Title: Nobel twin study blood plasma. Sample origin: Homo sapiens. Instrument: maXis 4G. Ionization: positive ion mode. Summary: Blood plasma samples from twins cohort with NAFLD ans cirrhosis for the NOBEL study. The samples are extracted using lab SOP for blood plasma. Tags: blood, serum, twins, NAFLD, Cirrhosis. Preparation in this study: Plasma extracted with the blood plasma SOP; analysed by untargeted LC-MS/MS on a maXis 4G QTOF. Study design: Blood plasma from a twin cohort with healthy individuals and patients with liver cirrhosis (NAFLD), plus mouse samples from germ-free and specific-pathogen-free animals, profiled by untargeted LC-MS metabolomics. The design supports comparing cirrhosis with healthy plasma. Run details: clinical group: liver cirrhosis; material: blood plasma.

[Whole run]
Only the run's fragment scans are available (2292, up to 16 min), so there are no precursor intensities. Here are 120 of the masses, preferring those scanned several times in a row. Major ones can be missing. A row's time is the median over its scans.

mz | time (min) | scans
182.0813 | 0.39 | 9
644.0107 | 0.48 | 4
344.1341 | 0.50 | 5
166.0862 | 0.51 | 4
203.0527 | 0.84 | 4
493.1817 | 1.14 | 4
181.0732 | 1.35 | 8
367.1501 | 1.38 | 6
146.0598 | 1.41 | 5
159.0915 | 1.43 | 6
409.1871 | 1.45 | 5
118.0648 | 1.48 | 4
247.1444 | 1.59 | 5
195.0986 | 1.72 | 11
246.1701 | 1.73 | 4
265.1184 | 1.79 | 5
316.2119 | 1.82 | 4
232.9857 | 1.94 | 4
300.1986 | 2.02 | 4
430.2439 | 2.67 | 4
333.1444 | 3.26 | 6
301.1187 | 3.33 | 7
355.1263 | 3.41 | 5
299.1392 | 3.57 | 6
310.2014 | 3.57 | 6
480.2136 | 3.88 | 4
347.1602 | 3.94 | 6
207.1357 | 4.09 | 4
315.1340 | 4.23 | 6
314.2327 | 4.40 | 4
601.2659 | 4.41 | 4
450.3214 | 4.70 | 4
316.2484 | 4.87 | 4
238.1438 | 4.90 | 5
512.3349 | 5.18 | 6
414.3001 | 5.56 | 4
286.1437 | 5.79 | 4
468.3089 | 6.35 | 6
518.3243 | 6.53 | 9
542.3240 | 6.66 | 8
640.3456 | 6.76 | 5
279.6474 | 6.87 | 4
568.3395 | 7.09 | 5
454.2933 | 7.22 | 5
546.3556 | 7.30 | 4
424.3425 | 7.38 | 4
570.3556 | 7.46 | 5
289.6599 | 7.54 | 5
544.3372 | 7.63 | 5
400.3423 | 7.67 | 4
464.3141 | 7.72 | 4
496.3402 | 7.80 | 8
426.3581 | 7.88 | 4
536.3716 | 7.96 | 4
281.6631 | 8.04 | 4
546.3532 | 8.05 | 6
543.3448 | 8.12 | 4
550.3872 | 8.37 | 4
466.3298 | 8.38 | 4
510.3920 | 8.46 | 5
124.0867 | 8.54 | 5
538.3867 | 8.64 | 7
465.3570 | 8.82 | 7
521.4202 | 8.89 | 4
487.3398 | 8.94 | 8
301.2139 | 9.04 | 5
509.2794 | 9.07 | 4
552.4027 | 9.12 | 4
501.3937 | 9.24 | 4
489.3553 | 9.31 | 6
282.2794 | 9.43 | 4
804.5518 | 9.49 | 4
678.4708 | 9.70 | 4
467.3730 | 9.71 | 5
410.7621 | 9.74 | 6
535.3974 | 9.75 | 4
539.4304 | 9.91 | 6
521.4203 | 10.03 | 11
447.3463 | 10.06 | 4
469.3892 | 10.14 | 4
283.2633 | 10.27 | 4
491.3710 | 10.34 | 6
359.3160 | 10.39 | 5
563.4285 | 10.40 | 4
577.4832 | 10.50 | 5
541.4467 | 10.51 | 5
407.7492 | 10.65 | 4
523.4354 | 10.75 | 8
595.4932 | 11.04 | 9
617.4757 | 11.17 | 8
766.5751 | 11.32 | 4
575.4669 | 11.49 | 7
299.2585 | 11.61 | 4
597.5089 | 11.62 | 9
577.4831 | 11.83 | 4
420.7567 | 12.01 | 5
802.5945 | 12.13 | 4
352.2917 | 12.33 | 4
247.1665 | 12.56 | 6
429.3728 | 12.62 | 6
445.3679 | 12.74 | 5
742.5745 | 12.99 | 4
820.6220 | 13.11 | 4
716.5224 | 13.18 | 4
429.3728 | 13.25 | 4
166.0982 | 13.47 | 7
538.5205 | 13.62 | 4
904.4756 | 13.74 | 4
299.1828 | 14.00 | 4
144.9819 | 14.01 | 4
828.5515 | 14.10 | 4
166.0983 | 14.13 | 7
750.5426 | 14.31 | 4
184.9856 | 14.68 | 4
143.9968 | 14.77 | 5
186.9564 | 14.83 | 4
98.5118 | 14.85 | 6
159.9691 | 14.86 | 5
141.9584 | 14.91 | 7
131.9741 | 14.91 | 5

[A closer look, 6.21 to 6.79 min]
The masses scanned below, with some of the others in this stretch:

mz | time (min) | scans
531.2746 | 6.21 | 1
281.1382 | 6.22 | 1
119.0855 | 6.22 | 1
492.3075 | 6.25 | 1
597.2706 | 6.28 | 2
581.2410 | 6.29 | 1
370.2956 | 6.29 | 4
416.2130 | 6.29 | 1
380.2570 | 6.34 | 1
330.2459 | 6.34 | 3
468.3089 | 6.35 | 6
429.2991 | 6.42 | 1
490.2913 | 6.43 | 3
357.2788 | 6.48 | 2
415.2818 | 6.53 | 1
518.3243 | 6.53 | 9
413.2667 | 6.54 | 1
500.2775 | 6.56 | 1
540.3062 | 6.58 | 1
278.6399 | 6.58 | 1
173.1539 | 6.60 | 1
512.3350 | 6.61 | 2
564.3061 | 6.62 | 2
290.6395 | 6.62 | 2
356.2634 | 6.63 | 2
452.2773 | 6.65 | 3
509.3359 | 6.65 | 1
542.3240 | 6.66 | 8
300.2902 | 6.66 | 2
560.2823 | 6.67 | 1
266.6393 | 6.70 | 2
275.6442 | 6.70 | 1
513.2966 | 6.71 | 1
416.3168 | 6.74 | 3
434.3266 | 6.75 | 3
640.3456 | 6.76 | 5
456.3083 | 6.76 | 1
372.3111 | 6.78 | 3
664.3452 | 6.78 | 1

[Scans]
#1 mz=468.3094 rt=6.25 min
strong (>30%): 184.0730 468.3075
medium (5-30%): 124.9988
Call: The ion is C22H47NO7P+. (p = 1.00). Likely class: Glycerophospholipids.
Peak formulas, by exact mass: 124.9988: C2H6O4P+; 184.0730: C5H15NO4P+; 468.3075: C22H47NO7P+ precursor

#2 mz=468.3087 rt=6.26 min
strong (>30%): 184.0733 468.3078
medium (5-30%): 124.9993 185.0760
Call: The ion is C22H47NO7P+. (p = 1.00). Likely class: Glycerophospholipids.
Peak formulas, by exact mass: 124.9993: C2H6O4P+; 184.0733: C5H15NO4P+; 468.3078: C22H47NO7P+ precursor

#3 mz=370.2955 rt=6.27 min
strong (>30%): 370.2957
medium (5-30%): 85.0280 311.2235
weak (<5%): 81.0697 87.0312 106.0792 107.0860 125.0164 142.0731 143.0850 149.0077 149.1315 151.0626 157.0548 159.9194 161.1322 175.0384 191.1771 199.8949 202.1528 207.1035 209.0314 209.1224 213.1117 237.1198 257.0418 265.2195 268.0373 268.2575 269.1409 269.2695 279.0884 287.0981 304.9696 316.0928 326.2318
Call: The ion is C21H40NO4+. (p = 0.93).
Peak formulas, by exact mass: 81.0697: C6H9+; 85.0280: C4H5O2+; 107.0860: C8H11+; 143.0850: C11H11+; 149.1315: C11H17+; 161.1322: C12H17+; 213.1117: C11H17O4+ loss of C10H23N; 326.2318: C18H32NO4+ loss of C3H8; 370.2957: C21H40NO4+ precursor

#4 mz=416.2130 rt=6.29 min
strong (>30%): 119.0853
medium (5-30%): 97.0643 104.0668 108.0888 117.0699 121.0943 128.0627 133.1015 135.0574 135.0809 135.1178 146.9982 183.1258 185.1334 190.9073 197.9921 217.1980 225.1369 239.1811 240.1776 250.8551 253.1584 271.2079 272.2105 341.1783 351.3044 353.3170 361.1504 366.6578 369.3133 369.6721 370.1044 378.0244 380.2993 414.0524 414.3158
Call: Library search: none. No formula scored well. Fragments with one fitting formula: 133.1015 C10H13+, 119.0853 C9H11+, 117.0699 C9H9+, 97.0643 C6H9O+.

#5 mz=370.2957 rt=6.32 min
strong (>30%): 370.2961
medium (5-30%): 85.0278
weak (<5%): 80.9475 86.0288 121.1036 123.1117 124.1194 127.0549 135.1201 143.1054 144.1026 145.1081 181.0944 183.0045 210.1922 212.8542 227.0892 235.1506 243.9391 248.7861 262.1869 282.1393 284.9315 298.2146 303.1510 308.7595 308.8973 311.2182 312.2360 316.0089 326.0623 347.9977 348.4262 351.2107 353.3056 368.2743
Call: The ion is C21H40NO4+. (p = 0.97).
Peak formulas, by exact mass: 85.0278: C4H5O2+; 127.0549: C10H7+; 144.1026: C7H14NO2+; 370.2961: C21H40NO4+ precursor

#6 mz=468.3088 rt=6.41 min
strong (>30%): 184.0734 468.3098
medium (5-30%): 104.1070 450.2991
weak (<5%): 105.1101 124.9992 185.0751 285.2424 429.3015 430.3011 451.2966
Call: Level 3: LPC 14:0 | C22H46NO7P | [M+H]+.
Peak formulas, by exact mass: 104.1070: C5H14NO+; 124.9992: C2H6O4P+; 184.0734: C5H15NO4P+; 450.2991: C22H45NO6P+ loss of H2O; 468.3098: C22H47NO7P+ precursor

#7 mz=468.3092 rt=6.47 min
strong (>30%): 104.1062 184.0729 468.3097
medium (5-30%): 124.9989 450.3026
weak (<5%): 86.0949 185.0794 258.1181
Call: LPC 14:0, C22H46NO7P, [M+H]+; lysophosphatidylcholine by its class-specific fragments.
Peak formulas, by exact mass: 104.1062: C5H14NO+; 124.9989: C2H6O4P+; 184.0729: C5H15NO4P+; 468.3097: C22H47NO7P+ precursor

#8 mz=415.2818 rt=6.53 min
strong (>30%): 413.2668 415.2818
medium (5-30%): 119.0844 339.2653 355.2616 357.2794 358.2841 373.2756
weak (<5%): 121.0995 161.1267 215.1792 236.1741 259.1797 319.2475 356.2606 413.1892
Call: The ion is C24H40NaO4+.

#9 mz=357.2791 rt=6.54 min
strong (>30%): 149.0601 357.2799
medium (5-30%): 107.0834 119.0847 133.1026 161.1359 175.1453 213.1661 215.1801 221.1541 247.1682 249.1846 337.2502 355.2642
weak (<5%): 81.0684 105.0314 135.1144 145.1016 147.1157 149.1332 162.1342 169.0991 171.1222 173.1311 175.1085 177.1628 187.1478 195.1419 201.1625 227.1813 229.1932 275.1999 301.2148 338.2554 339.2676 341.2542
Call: The ion is C24H37O2+. (p = 0.96).
Peak formulas, by exact mass: 119.0847: C9H11+; 145.1016: C11H13+; 147.1157: C11H15+; 149.0601: C9H9O2+; 149.1332: C11H17+; 177.1628: C13H21+ loss of C11H16O2; 187.1478: C14H19+ loss of C10H18O2; 215.1801: C16H23+ loss of C8H14O2; 221.1541: C14H21O2+ loss of C10H16; 247.1682: C16H23O2+ loss of C8H14; 249.1846: C16H25O2+ loss of C8H12; 275.1999: C18H27O2+ loss of C6H10; 301.2148: C20H29O2+ loss of C4H8; 339.2676: C24H35O+ loss of H2O; 357.2799: C24H37O2+ precursor

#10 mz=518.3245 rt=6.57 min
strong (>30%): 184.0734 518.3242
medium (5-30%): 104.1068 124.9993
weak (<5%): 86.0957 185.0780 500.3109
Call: [M+H]+ of LPC 18:3, C26H48NO7P (rule-based lipid annotation). The chain is known only by its carbons and double bonds.
Peak formulas, by exact mass: 86.0957: C5H12N+; 104.1068: C5H14NO+; 124.9993: C2H6O4P+; 184.0734: C5H15NO4P+; 518.3242: C26H49NO7P+ precursor

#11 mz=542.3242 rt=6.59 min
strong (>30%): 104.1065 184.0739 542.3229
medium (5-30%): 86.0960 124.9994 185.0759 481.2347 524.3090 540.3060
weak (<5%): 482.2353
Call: LPC 20:5, C28H48NO7P, [M+H]+; lysophosphatidylcholine by its class-specific fragments. Double-bond position and branching are not determined.
Peak formulas, by exact mass: 86.0960: C5H12N+; 104.1065: C5H14NO+; 124.9994: C2H6O4P+; 184.0739: C5H15NO4P+; 542.3229: C28H49NO7P+ precursor

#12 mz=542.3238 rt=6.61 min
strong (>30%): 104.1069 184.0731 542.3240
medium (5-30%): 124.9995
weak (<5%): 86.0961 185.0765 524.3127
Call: Lipid: LPC 20:5 (C28H48NO7P, [M+H]+). Double-bond position and branching are not determined.
Peak formulas, by exact mass: 86.0961: C5H12N+; 104.1069: C5H14NO+; 124.9995: C2H6O4P+; 184.0731: C5H15NO4P+; 524.3127: C28H47NO6P+ loss of H2O; 542.3240: C28H49NO7P+ precursor

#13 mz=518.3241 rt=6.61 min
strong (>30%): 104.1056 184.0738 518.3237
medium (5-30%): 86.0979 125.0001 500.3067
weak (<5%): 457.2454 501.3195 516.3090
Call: [M+H]+ of LPC 18:3, C26H48NO7P (rule-based lipid annotation).
Peak formulas, by exact mass: 125.0001: C2H6O4P+; 184.0738: C5H15NO4P+; 518.3237: C26H49NO7P+ precursor

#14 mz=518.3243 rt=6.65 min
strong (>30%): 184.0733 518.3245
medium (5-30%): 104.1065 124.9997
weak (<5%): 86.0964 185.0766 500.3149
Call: LPC 18:3, C26H48NO7P, [M+H]+; lysophosphatidylcholine by its class-specific fragments.
Peak formulas, by exact mass: 86.0964: C5H12N+; 104.1065: C5H14NO+; 124.9997: C2H6O4P+; 184.0733: C5H15NO4P+; 500.3149: C26H47NO6P+ loss of H2O; 518.3245: C26H49NO7P+ precursor

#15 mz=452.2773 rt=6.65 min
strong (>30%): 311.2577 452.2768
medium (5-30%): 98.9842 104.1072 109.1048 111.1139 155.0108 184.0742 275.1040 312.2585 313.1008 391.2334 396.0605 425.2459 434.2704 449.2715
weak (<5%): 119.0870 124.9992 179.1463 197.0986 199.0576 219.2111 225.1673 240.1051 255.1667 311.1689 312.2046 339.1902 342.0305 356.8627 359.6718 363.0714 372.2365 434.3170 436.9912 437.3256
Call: The ion is C21H43NO7P+. (p = 0.99). Likely class: Glycerophospholipids.
Peak formulas, by exact mass: 98.9842: H4O4P+; 104.1072: C5H14NO+; 124.9992: C2H6O4P+; 155.0108: C3H8O5P+; 219.2111: C16H27+; 311.2577: C19H35O3+ loss of C2H8NO4P; 452.2768: C21H43NO7P+ precursor

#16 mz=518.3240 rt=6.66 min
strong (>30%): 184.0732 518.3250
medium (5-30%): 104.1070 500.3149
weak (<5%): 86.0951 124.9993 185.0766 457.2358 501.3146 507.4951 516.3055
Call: [M+H]+ of LPC 18:3, C26H48NO7P (rule-based lipid annotation).
Peak formulas, by exact mass: 104.1070: C5H14NO+; 124.9993: C2H6O4P+; 184.0732: C5H15NO4P+; 500.3149: C26H47NO6P+ loss of H2O; 518.3250: C26H49NO7P+ precursor

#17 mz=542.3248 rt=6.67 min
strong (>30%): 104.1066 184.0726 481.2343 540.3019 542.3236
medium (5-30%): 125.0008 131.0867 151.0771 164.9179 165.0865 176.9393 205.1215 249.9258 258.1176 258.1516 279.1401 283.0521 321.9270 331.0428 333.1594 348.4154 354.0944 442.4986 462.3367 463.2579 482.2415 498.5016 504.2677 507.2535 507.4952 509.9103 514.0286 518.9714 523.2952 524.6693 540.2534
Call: lysophosphatidylcholine; LPC 20:5; C28H48NO7P; [M+H]+.
Peak formulas, by exact mass: 104.1066: C5H14NO+; 184.0726: C5H15NO4P+; 205.1215: C13H17O2+; 283.0521: C16H12O3P+; 542.3236: C28H49NO7P+ precursor

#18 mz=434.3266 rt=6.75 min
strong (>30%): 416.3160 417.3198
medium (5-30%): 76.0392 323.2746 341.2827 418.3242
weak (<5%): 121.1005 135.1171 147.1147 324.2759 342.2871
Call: [M+H]+ of Glycolithocholic acid (C26H43NO4); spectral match. C1CC2(C)C(CCC3C2CCC2(C)C(C(C)CCC(=O)NCC(=O)O)CCC32)CC1O. Compound class: Steroids and steroid derivatives.
Peak formulas, by exact mass: 76.0392: C2H6NO2+; 341.2827: C24H37O+ loss of C2H7NO3; 416.3160: C26H42NO3+ loss of H2O

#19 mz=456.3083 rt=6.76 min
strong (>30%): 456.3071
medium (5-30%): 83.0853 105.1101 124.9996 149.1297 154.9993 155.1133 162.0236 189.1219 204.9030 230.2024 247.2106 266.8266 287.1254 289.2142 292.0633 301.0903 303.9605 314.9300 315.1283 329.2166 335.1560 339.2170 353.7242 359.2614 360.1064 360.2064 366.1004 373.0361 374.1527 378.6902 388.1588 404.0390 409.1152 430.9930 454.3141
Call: Comes out with scan 18, and the two masses fit one molecule, C26H43NO4, as [M+H]+ there and [M+Na]+ here. That would make the ion C26H43NNaO4+.

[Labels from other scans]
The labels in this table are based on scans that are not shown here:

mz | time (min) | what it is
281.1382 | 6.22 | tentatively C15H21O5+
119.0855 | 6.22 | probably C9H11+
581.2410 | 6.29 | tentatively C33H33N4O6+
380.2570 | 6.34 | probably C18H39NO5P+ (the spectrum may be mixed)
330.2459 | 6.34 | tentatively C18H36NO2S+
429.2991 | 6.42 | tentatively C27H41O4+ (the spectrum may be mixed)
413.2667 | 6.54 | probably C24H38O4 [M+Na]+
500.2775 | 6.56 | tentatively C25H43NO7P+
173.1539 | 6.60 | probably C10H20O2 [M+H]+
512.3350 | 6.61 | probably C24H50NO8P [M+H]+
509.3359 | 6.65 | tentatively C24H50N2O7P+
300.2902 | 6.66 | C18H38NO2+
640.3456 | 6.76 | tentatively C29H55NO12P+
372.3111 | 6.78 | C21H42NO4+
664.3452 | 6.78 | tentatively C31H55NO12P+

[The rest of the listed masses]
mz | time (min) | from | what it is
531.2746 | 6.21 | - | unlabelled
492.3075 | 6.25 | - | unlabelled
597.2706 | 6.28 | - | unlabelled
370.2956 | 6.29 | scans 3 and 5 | C21H40NO4+
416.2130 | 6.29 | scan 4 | unlabelled
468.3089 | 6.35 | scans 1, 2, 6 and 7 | LPC 14:0, C22H46NO7P [M+H]+
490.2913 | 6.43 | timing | probably [M+Na]+ of the molecule that gives 468.3089 (LPC 14:0)
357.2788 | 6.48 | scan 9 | C24H37O2+
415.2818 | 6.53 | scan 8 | probably C24H40NaO4+
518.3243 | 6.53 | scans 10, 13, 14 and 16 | LPC 18:3, C26H48NO7P [M+H]+
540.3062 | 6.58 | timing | probably [M+Na]+ of the molecule that gives 518.3243 (LPC 18:3)
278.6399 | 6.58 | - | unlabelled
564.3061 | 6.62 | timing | probably [M+Na]+ of the molecule that gives 542.3240 (LPC 20:5)
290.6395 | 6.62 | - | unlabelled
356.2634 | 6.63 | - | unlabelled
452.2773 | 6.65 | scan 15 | C21H43NO7P+
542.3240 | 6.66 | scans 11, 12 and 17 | LPC 20:5, C28H48NO7P [M+H]+
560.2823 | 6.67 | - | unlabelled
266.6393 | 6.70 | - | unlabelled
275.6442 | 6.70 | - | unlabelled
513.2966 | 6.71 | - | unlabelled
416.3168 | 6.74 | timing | probably [M+H-H2O]+ of the molecule that gives 434.3266 (putatively Glycolithocholic acid)
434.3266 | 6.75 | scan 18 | putatively Glycolithocholic acid, C26H43NO4 [M+H]+
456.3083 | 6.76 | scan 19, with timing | probably [M+Na]+ of the molecule that gives 434.3266 (putatively Glycolithocholic acid)

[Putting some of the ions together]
- At 6.35 min, 2 masses probably come from one molecule, LPC 14:0 (C22H46NO7P): 468.3089 [M+H]+ and 490.2913 [M+Na]+.
- At 6.53 min, 2 masses probably come from one molecule, LPC 18:3 (C26H48NO7P): 518.3243 [M+H]+ and 540.3062 [M+Na]+.
- At 6.66 min, 2 masses probably come from one molecule, LPC 20:5 (C28H48NO7P): 542.3240 [M+H]+ and 564.3061 [M+Na]+.
- At 6.75 min, 3 masses probably come from one molecule, putatively Glycolithocholic acid (C26H43NO4): 434.3266 [M+H]+, 456.3083 [M+Na]+ and 416.3168 [M+H-H2O]+.